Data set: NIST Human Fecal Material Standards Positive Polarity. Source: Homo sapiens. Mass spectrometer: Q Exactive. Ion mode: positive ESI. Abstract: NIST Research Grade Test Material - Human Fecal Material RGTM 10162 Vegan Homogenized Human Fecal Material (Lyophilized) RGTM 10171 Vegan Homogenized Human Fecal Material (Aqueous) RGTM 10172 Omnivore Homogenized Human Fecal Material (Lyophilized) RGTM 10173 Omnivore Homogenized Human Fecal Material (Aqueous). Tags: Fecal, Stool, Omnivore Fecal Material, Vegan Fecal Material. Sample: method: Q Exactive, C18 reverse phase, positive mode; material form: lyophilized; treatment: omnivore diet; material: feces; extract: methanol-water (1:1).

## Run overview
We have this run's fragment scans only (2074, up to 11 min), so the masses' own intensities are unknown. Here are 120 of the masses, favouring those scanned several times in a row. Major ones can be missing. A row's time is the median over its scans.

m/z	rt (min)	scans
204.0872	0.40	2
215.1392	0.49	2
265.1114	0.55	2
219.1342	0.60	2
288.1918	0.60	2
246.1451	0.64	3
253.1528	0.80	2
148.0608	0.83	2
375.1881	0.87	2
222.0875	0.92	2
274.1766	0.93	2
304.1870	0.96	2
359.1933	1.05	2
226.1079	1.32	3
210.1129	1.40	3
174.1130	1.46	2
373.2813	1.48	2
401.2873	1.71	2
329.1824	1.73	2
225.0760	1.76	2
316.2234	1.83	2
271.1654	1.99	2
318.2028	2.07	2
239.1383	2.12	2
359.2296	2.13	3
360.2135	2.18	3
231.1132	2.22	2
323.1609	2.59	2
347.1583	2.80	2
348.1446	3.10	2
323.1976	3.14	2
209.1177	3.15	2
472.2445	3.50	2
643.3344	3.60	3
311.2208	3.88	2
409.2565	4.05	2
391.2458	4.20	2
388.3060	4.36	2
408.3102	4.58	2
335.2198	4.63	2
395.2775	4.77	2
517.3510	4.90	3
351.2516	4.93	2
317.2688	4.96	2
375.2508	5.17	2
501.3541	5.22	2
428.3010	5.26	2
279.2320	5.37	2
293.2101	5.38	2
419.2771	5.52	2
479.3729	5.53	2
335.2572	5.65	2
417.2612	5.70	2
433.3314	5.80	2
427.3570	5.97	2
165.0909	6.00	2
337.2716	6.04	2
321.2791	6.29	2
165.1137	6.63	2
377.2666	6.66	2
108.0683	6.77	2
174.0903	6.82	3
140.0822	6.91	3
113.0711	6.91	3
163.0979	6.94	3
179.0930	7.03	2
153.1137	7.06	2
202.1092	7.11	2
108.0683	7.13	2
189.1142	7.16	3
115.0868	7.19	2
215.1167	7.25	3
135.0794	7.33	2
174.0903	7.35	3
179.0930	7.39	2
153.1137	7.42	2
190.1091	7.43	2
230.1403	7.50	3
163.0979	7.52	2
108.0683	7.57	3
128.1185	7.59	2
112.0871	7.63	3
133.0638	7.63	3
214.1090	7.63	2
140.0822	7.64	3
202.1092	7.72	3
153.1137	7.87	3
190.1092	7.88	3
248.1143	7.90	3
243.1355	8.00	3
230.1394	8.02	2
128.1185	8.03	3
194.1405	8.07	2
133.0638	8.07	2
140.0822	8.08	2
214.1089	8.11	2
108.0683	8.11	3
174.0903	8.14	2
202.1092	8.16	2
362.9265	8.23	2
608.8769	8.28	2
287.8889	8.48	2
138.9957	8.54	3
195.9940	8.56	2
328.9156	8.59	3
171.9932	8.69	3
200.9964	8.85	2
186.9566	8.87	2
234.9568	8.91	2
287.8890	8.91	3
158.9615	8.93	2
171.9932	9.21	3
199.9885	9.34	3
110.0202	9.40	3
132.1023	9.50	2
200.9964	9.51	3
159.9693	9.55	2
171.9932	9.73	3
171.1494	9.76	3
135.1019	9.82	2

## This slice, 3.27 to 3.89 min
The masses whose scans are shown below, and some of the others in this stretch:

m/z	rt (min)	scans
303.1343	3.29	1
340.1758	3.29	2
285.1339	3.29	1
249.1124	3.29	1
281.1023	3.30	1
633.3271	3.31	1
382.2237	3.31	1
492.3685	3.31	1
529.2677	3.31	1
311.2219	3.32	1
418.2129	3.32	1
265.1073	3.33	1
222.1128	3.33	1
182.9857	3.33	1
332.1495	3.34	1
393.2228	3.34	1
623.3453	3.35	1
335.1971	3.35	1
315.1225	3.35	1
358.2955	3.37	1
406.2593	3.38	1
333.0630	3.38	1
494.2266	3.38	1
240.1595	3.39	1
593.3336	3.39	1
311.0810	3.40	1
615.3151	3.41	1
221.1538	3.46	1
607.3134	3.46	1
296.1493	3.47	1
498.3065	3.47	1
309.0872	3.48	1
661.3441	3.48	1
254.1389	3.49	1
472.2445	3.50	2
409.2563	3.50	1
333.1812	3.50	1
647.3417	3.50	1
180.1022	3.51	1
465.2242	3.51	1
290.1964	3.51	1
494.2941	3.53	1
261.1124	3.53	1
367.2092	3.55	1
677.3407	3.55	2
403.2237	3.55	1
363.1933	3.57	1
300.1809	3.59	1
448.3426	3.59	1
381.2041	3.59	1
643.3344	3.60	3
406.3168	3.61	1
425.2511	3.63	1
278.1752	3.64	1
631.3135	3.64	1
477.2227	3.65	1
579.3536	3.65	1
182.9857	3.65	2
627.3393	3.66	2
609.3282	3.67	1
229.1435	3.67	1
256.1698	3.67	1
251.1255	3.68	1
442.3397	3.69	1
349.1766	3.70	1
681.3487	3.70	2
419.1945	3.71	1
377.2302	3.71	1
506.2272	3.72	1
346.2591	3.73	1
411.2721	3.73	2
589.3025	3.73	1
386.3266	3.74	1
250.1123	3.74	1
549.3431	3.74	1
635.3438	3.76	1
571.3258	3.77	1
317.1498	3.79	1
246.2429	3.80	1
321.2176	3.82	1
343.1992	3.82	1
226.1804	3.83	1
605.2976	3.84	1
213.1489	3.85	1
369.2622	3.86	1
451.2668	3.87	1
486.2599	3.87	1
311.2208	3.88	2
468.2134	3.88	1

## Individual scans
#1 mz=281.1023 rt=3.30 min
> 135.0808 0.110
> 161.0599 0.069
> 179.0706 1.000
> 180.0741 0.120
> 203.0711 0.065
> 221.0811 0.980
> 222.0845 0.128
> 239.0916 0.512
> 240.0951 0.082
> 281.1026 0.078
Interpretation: C14H17O6+; most likely C14H16O6 as [M+H]+. No structure assigned.
Assigned peaks:
  135.0808 = C9H11O+
  161.0599 = C10H9O2+
  179.0706 = C10H11O3+
  203.0711 = C12H11O3+
  221.0811 = C12H13O4+
  239.0916 = C12H15O5+
  281.1026 = precursor

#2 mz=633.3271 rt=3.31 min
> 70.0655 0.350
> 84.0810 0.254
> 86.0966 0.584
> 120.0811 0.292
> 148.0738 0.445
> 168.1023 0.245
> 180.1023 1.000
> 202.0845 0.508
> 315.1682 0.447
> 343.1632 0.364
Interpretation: C33H46N4NaO7+; most likely C33H46N4O7 as [M+Na]+. No structure assigned. Another ion of the same compound would help confirm this.
Assigned peaks:
  70.0655 = C4H8N+
  84.0810 = C5H10N+
  86.0966 = C5H12N+
  120.0811 = C8H10N+
  148.0738 = C7H11NNaO+
  168.1023 = C9H14NO2+
  180.1023 = C10H14NO2+
  202.0845 = C10H13NNaO2+

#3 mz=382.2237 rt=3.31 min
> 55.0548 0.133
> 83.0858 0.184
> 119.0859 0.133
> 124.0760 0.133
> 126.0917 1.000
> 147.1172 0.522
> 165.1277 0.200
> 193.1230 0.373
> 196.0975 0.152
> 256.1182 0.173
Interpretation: C20H32NO6+; most likely C20H31NO6 as [M+H]+. No structure assigned. A better scan would help confirm this.
Assigned peaks:
  55.0548 = C4H7+
  83.0858 = C6H11+
  119.0859 = C9H11+
  124.0760 = C7H10NO+
  126.0917 = C7H12NO+
  147.1172 = C11H15+
  165.1277 = C11H17O+
  193.1230 = C12H17O2+
  196.0975 = C10H14NO3+
  256.1182 = C12H18NO5+

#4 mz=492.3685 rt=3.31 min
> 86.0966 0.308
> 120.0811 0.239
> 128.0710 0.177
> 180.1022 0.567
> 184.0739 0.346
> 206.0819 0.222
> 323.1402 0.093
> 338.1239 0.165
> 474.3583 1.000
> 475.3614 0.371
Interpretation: Mass differences fit H2O to 474.3583. Fragments with one fitting formula: 128.0710 C6H10NO2+, 120.0811 C8H10N+, 86.0966 C5H12N+. Commonly read as 120.0811 (phenylalanine immonium), though other structures fit. Formula: undetermined. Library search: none.

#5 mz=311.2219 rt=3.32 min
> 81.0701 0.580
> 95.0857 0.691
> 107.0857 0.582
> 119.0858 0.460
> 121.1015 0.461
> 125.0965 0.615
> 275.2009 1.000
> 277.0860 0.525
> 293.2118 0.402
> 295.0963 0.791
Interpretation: Ion formula C18H31O4+; adduct and structure open.
Assigned peaks:
  81.0701 = C6H9+
  95.0857 = C7H11+
  107.0857 = C8H11+
  119.0858 = C9H11+
  121.1015 = C9H13+
  125.0965 = C8H13O+
  275.2009 = C18H27O2+
  293.2118 = C18H29O3+

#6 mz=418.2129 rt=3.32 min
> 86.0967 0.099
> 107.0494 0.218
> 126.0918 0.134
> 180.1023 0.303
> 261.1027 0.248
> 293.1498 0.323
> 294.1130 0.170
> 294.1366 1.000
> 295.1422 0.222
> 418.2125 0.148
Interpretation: Fragments with one fitting formula: 126.0918 C7H12NO+, 107.0494 C7H7O+, 86.0967 C5H12N+. Formula: undetermined. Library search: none.

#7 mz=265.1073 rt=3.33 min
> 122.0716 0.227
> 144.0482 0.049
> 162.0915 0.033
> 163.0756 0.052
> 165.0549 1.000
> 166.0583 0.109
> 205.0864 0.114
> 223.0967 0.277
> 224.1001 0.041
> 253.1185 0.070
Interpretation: C14H17O5+; most likely C14H16O5 as [M+H]+. No structure assigned.
Assigned peaks:
  163.0756 = C10H11O2+
  165.0549 = C9H9O3+
  205.0864 = C12H13O3+
  223.0967 = C12H15O4+

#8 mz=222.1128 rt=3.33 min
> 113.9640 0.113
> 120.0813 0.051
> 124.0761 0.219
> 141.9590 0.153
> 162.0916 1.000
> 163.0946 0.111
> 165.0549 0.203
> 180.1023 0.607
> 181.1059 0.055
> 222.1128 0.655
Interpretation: Ion formula C12H16NO3+; adduct and structure open.
Assigned peaks:
  120.0813 = C8H10N+
  124.0761 = C7H10NO+
  162.0916 = C10H12NO+
  165.0549 = C9H9O3+
  180.1023 = C10H14NO2+
  222.1128 = precursor

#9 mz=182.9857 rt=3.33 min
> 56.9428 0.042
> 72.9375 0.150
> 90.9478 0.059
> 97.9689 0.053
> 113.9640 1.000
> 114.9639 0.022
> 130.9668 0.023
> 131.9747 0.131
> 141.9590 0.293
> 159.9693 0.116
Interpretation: Reads as inorganic or metal-containing ion.

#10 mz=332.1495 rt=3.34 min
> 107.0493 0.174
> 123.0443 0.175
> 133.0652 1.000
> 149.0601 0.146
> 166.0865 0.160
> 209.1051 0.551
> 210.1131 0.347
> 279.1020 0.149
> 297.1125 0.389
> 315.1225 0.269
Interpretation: Ion formula C18H22NO5+; adduct and structure open. Likely class: Furanoid lignans.
Assigned peaks:
  107.0493 = C7H7O+
  123.0443 = C7H7O2+
  133.0652 = C9H9O+
  149.0601 = C9H9O2+
  166.0865 = C9H12NO2+
  209.1051 = C11H15NO3+•
  210.1131 = C11H16NO3+
  279.1020 = C18H15O3+
  297.1125 = C18H17O4+
  315.1225 = C18H19O5+

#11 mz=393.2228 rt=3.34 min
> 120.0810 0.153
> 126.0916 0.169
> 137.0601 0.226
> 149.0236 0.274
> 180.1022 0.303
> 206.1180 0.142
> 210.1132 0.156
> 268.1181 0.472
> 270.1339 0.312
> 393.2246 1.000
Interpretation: Formula candidates: C17H33N2O8+ 0.51. The first would be C17H32N2O8 as [M+H]+. Assuming C17H33N2O8+: assigned product ions: 210.1132 C11H16NO3+, 206.1180 C12H16NO2+, 180.1022 C10H14NO2+, 149.0236 C8H5O3+, 137.0601 C8H9O2+, 126.0916 C7H12NO+, 120.0810 C8H10N+. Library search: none.

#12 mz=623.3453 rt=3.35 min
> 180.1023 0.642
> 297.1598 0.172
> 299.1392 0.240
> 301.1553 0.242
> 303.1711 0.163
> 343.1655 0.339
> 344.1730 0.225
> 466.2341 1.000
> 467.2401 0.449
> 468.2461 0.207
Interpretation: Tentative composition C34H47N4O7+.
Assigned peaks:
  180.1023 = C10H14NO2+
  297.1598 = C18H21N2O2+
  299.1392 = C17H19N2O3+
  301.1553 = C17H21N2O3+
  303.1711 = C17H23N2O3+
  343.1655 = C19H23N2O4+
  344.1730 = C19H24N2O4+•
  466.2341 = C26H32N3O5+

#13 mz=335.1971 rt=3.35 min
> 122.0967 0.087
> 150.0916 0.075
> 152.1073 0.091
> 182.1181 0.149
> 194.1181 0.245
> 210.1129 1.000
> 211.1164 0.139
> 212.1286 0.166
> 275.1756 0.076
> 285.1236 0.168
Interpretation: Fragments with one fitting formula: 152.1073 C9H14NO+, 150.0916 C9H12NO+, 122.0967 C8H12N+. Formula candidates: C18H27N2O4+ 0.37. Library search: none.

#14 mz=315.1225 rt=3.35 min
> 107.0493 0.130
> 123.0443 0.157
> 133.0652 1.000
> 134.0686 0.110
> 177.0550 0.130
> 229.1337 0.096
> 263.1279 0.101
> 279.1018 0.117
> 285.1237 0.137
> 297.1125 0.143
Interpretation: C18H19O5+; most likely C18H18O5 as [M+H]+. No structure assigned. A better scan would help confirm this.
Chance of each structure for C18H18O5 [M+H]+:
  5-Hydroxyenterolactone, O=C1OCC(Cc2cccc(O)c2)C1Cc1cc(O)cc(O)c1: 0.15
  6-Hydroxyenterolactone, O=C1OCC(Cc2cccc(O)c2)C1Cc1cc(O)ccc1O: 0.10
  4-Hydroxyenterolactone, O=C1OCC(Cc2cccc(O)c2)C1Cc1ccc(O)c(O)c1: 0.06
  3-hydroxy-3,4-bis[(3-hydroxyphenyl)methyl]oxolan-2-one, O=C1OCC(Cc2cccc(O)c2)C1(O)Cc1cccc(O)c1: 0.05
  2-Hydroxyenterolactone, O=C1OCC(Cc2cccc(O)c2)C1Cc1cccc(O)c1O: 0.04
  not listed: 0.60
Assigned peaks:
  107.0493 = C7H7O+
  123.0443 = C7H7O2+
  133.0652 = C9H9O+
  177.0550 = C10H9O3+
  279.1018 = C18H15O3+
  297.1125 = C18H17O4+

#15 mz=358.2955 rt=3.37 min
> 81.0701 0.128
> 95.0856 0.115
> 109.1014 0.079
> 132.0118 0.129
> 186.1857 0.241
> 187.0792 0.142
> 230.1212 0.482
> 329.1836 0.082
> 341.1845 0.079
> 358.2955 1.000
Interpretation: Fragments with one fitting formula: 109.1014 C8H13+, 95.0856 C7H11+, 81.0701 C6H9+. Formula: undetermined. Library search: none.

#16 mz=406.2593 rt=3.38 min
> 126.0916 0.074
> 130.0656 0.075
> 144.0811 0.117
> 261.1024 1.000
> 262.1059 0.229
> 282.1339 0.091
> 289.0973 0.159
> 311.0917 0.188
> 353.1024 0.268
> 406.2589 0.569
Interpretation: Fragments with one fitting formula: 144.0811 C10H10N+, 130.0656 C9H8N+, 126.0916 C7H12NO+. Formula: undetermined. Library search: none.

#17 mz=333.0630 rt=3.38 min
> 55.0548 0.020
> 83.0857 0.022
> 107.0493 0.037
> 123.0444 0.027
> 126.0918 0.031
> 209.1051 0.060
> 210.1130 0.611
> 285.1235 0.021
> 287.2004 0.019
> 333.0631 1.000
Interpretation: Tentative composition C12H14N4NaO4S+. A better scan would help confirm this.

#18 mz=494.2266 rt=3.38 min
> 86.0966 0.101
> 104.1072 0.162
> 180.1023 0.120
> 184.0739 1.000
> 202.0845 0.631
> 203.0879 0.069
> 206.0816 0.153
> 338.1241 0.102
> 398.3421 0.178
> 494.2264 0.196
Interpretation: Fragments with one fitting formula: 104.1072 C5H14NO+, 86.0966 C5H12N+. Commonly read as 104.1072 (choline), though other structures fit. Formula candidates: C25H33N3NaO6+ 0.09. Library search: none.

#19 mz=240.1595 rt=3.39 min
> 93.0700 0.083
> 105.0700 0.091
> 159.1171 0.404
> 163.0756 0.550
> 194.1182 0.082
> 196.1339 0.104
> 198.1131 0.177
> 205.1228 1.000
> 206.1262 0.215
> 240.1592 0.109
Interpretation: Ion formula C13H22NO3+; adduct and structure open.
Assigned peaks:
  93.0700 = C7H9+
  105.0700 = C8H9+
  159.1171 = C12H15+
  163.0756 = C10H11O2+
  194.1182 = C11H16NO2+
  196.1339 = C11H18NO2+
  198.1131 = C10H16NO3+
  205.1228 = C13H17O2+
  240.1592 = precursor

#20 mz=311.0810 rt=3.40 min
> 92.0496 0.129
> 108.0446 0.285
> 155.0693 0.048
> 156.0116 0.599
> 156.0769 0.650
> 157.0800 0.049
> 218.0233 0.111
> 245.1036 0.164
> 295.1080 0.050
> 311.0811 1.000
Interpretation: Sulfadimethoxine, C12H14N4O4S, [M+H]+, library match (level 2). SMILES COc1cc(NS(=O)(=O)c2ccc(N)cc2)nc(OC)n1 The spectrum does not separate it from Sulfadoxine (COc1ncnc(NS(=O)(=O)c2ccc(N)cc2)c1OC).
Assigned peaks:
  92.0496 = C6H6N+
  108.0446 = C6H6NO+
  156.0116 = C6H6NO2S+
  156.0769 = C6H10N3O2+
  218.0233 = C6H8N3O4S+
  245.1036 = C12H13N4O2+
  311.0811 = precursor

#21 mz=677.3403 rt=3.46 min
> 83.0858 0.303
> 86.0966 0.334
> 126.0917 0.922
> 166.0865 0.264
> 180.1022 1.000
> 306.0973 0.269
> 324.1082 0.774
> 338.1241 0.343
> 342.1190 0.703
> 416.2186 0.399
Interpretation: Fragments with one fitting formula: 126.0917 C7H12NO+, 86.0966 C5H12N+, 83.0858 C6H11+. Commonly read as 86.0966 (leucine or isoleucine immonium), though other structures fit. Formula candidates: C33H49N4O11+ 0.12. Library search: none.

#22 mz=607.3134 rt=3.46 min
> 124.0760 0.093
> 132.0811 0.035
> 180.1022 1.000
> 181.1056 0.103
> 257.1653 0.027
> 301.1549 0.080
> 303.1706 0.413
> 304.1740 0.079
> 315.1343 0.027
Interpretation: Tentative composition C33H43N4O7+. Likely class: Tetrapyrroles and derivatives.
Assigned peaks:
  124.0760 = C7H10NO+
  180.1022 = C10H14NO2+
  301.1549 = C17H21N2O3+
  303.1706 = C17H23N2O3+

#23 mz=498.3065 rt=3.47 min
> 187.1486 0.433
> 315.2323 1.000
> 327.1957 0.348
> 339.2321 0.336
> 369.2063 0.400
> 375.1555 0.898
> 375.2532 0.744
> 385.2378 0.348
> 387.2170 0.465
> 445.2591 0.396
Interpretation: Ion formula C26H44NO8+; adduct and structure open.
Assigned peaks:
  187.1486 = C14H19+
  315.2323 = C21H31O2+
  339.2321 = C23H31O2+
  369.2063 = C23H29O4+
  375.2532 = C23H35O4+
  385.2378 = C24H33O4+
  387.2170 = C23H31O5+
  445.2591 = C26H37O6+

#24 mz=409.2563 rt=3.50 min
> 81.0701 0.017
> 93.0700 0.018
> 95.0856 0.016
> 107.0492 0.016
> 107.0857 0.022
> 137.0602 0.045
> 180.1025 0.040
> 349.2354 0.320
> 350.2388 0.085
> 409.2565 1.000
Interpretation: C21H38NaO6+; most likely C21H38O6 as [M+Na]+. No structure assigned.
Assigned peaks:
  81.0701 = C6H9+
  93.0700 = C7H9+
  95.0856 = C7H11+
  107.0492 = C7H7O+
  107.0857 = C8H11+
  137.0602 = C8H9O2+
  349.2354 = C19H34NaO4+
  409.2565 = precursor

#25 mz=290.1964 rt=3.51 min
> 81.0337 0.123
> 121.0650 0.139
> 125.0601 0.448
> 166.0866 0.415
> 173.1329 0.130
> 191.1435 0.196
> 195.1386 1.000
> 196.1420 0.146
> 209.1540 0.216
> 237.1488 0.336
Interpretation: C14H28NO5+; most likely C14H24O5 as [M+NH4]+. No structure assigned.
Assigned peaks:
  81.0337 = C5H5O+
  121.0650 = C8H9O+
  125.0601 = C7H9O2+
  173.1329 = C13H17+
  191.1435 = C13H19O+
  195.1386 = C12H19O2+
  209.1540 = C13H21O2+
  237.1488 = C14H21O3+

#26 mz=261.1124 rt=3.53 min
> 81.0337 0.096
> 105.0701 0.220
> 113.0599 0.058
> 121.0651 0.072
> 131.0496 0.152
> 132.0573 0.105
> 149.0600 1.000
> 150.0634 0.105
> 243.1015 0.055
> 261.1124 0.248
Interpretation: Ion formula C15H17O4+; adduct and structure open. Likely class: Prenol lipids.
Assigned peaks:
  81.0337 = C5H5O+
  105.0701 = C8H9+
  113.0599 = C6H9O2+
  121.0651 = C8H9O+
  131.0496 = C9H7O+
  132.0573 = C9H8O+•
  149.0600 = C9H9O2+
  243.1015 = C15H15O3+
  261.1124 = precursor

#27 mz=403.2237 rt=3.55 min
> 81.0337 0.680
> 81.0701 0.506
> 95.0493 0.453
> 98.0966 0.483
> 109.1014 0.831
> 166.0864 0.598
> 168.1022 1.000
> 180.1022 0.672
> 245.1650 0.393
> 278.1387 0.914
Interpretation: Tentative composition C22H31N2O5+.
Assigned peaks:
  81.0337 = C5H5O+
  81.0701 = C6H9+
  95.0493 = C6H7O+
  98.0966 = C6H12N+
  109.1014 = C8H13+
  166.0864 = C9H12NO2+
  168.1022 = C9H14NO2+
  180.1022 = C10H14NO2+
  245.1650 = C15H21N2O+
  278.1387 = C15H20NO4+

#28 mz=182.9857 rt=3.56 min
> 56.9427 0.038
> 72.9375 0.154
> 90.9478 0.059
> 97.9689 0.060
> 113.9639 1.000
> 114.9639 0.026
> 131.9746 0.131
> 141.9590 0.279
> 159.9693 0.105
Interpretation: Reads as inorganic or metal-containing ion.

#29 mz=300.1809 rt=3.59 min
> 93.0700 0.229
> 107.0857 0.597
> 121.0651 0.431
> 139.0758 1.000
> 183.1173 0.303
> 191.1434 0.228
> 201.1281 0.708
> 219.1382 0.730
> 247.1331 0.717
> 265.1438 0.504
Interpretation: Ion formula C15H26NO5+; adduct and structure open.
Assigned peaks:
  93.0700 = C7H9+
  107.0857 = C8H11+
  121.0651 = C8H9O+
  139.0758 = C8H11O2+
  183.1173 = C14H15+
  191.1434 = C13H19O+
  201.1281 = C14H17O+
  219.1382 = C14H19O2+
  247.1331 = C15H19O3+
  265.1438 = C15H21O4+

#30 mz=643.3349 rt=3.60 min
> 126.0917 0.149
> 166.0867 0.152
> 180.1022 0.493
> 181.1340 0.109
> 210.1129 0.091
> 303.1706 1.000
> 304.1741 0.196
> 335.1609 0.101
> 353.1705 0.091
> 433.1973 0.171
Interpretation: Fragments with one fitting formula: 126.0917 C7H12NO+. Formula candidates: C33H47N4O9+ 0.12. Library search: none.

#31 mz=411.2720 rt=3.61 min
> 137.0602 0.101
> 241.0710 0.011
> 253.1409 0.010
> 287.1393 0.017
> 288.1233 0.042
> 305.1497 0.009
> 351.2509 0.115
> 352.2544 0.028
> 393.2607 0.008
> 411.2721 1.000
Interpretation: C21H40NaO6+; most likely C21H40O6 as [M+Na]+. No structure assigned.
Assigned peaks:
  137.0602 = C8H9O2+
  253.1409 = C12H22NaO4+
  351.2509 = C19H36NaO4+
  393.2607 = C21H38NaO5+
  411.2721 = precursor

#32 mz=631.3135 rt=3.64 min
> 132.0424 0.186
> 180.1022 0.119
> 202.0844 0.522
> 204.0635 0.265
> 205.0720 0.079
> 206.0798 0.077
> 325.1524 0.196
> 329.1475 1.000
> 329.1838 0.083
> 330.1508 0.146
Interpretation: Tentative composition C33H44N4NaO7+.
Chance of each structure for C33H44N4O7 [M+Na]+:
  CCC1=C(C)C(Cc2[nH]c(Cc3[nH]c(CC4NC(=O)C(C)=C4CCO)c(C)c3CCC(=O)O)c(CCC(=O)O)c2C)NC1=O: 0.25
  not listed: 0.75
Assigned peaks:
  132.0424 = C6H7NNaO+
  180.1022 = C10H14NO2+
  202.0844 = C10H13NNaO2+
  204.0635 = C9H11NNaO3+
  206.0798 = C9H13NNaO3+

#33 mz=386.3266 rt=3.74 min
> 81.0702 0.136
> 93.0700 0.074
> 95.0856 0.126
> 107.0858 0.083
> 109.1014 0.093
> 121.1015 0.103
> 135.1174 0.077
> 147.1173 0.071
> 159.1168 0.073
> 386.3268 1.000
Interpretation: Tentative composition C22H44NO4+.
Assigned peaks:
  81.0702 = C6H9+
  93.0700 = C7H9+
  95.0856 = C7H11+
  107.0858 = C8H11+
  109.1014 = C8H13+
  121.1015 = C9H13+
  135.1174 = C10H15+
  147.1173 = C11H15+
  159.1168 = C12H15+
  386.3268 = precursor

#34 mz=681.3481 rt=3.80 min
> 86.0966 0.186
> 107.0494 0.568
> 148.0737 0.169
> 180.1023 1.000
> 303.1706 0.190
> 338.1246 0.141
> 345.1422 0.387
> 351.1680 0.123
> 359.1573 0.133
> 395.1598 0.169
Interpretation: Fragments with one fitting formula: 107.0494 C7H7O+, 86.0966 C5H12N+. Commonly read as 86.0966 (leucine or isoleucine immonium), though other structures fit. Formula: undetermined. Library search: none.

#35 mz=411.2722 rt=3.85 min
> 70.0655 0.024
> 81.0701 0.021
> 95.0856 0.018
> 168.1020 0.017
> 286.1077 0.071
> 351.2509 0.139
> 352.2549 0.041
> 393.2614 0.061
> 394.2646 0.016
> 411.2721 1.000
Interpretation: Mass differences fit H2O to 393.2614, C2H4O2 to 351.2509. Fragments with one fitting formula: 95.0856 C7H11+, 81.0701 C6H9+, 70.0655 C4H8N+. Commonly read as 70.0655 (proline immonium), though other structures fit. Formula: undetermined. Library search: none.

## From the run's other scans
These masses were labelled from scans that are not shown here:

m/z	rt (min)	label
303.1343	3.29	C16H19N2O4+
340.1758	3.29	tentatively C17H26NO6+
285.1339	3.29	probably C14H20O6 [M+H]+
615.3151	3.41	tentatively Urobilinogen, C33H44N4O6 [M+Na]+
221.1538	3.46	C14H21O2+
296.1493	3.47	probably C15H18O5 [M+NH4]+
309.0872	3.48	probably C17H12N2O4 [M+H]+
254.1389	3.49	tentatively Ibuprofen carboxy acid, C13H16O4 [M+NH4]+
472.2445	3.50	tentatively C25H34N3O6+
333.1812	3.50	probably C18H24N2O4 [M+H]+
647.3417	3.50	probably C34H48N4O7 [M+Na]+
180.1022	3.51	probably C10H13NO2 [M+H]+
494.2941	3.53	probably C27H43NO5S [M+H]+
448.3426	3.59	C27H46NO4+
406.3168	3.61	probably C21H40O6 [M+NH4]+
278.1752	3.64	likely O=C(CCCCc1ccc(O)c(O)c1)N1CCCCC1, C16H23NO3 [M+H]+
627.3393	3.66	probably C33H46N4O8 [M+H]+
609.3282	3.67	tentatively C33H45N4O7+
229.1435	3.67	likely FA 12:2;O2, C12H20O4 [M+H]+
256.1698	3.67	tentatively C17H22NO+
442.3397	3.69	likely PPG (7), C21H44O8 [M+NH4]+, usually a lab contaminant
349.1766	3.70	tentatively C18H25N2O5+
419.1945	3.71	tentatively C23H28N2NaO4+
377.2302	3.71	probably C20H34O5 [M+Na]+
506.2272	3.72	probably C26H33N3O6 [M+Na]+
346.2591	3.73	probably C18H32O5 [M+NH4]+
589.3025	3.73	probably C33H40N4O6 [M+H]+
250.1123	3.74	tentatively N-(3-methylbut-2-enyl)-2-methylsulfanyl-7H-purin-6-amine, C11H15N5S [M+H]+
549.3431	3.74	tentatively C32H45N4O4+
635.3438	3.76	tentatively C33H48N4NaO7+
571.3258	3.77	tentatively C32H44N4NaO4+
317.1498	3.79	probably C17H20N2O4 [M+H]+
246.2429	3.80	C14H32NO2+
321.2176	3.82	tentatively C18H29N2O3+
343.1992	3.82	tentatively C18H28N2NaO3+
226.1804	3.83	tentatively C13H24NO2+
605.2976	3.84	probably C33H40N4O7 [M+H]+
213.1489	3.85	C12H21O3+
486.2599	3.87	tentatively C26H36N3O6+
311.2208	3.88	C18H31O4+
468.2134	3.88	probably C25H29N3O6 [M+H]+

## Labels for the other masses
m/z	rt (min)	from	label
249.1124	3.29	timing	probably [M+H-2H2O]+ of the molecule that gives 285.1339 (C14H20O6)
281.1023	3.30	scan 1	probably C14H16O6 [M+H]+
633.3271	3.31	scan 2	probably C33H46N4O7 [M+Na]+
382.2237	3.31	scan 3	probably C20H31NO6 [M+H]+
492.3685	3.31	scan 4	not assigned
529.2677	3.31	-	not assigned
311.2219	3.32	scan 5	C18H31O4+
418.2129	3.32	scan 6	not assigned
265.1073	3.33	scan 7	probably C14H16O5 [M+H]+
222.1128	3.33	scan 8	C12H16NO3+
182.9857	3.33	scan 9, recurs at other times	probably an inorganic or metal-containing ion (perhaps background, or a peak's tail)
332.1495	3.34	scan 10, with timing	probably [M+NH4]+ of the molecule that gives 315.1225 (C18H18O5)
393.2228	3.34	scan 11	not assigned
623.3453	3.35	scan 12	tentatively C34H47N4O7+
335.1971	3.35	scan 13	not assigned
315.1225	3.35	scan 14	probably C18H18O5 [M+H]+
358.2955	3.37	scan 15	not assigned
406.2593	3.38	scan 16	not assigned
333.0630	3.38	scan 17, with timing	probably [M+Na]+ of the molecule that gives 311.0810 (putatively Sulfadimethoxine or an isomer), often an added standard
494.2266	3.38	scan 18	not assigned
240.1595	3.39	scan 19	C13H22NO3+
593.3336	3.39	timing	probably [M+H]+ of the molecule that gives 615.3151 (tentatively Urobilinogen)
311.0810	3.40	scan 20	putatively Sulfadimethoxine or an isomer, C12H14N4O4S [M+H]+, often an added standard
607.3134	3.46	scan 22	tentatively C33H43N4O7+
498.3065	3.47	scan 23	C26H44NO8+
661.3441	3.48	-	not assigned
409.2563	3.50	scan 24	probably C21H38O6 [M+Na]+
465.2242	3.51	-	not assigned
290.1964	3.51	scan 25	probably C14H24O5 [M+NH4]+
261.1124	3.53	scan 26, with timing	probably [M+H-H2O]+ of the molecule that gives 296.1493 (C15H18O5)
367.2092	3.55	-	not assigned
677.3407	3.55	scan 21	not assigned
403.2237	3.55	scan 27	tentatively C22H31N2O5+
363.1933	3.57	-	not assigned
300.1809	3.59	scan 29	C15H26NO5+
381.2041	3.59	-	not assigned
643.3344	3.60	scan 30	not assigned
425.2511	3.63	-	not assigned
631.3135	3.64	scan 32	tentatively C33H44N4NaO7+
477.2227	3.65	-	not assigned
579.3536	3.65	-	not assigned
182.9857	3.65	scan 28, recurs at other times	probably an inorganic or metal-containing ion (perhaps background, or a peak's tail)
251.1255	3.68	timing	probably [M+Na]+ of the molecule that gives 229.1435 (likely FA 12:2;O2)
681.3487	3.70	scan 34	not assigned
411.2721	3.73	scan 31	probably C21H40O6 [M+Na]+
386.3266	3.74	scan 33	tentatively C22H44NO4+
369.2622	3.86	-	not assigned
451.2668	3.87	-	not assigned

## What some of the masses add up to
- At 3.29 min, 2 masses probably come from one molecule, C14H20O6: 285.1339 [M+H]+ and 249.1124 [M+H-2H2O]+.
- At 3.35 min, 2 masses probably come from one molecule, C18H18O5: 315.1225 [M+H]+ and 332.1495 [M+NH4]+.
- At 3.40 min, 2 masses probably come from one molecule, putatively Sulfadimethoxine or an isomer (C12H14N4O4S), often an added standard: 311.0810 [M+H]+ and 333.0630 [M+Na]+.
- At 3.41 min, 2 masses probably come from one molecule, tentatively Urobilinogen (C33H44N4O6): 615.3151 [M+Na]+ and 593.3336 [M+H]+.
- At 3.47 min, 2 masses probably come from one molecule, C15H18O5: 296.1493 [M+NH4]+ and 261.1124 [M+H-H2O]+.
- At 3.67 min, 2 masses probably come from one molecule, likely FA 12:2;O2 (C12H20O4): 229.1435 [M+H]+ and 251.1255 [M+Na]+.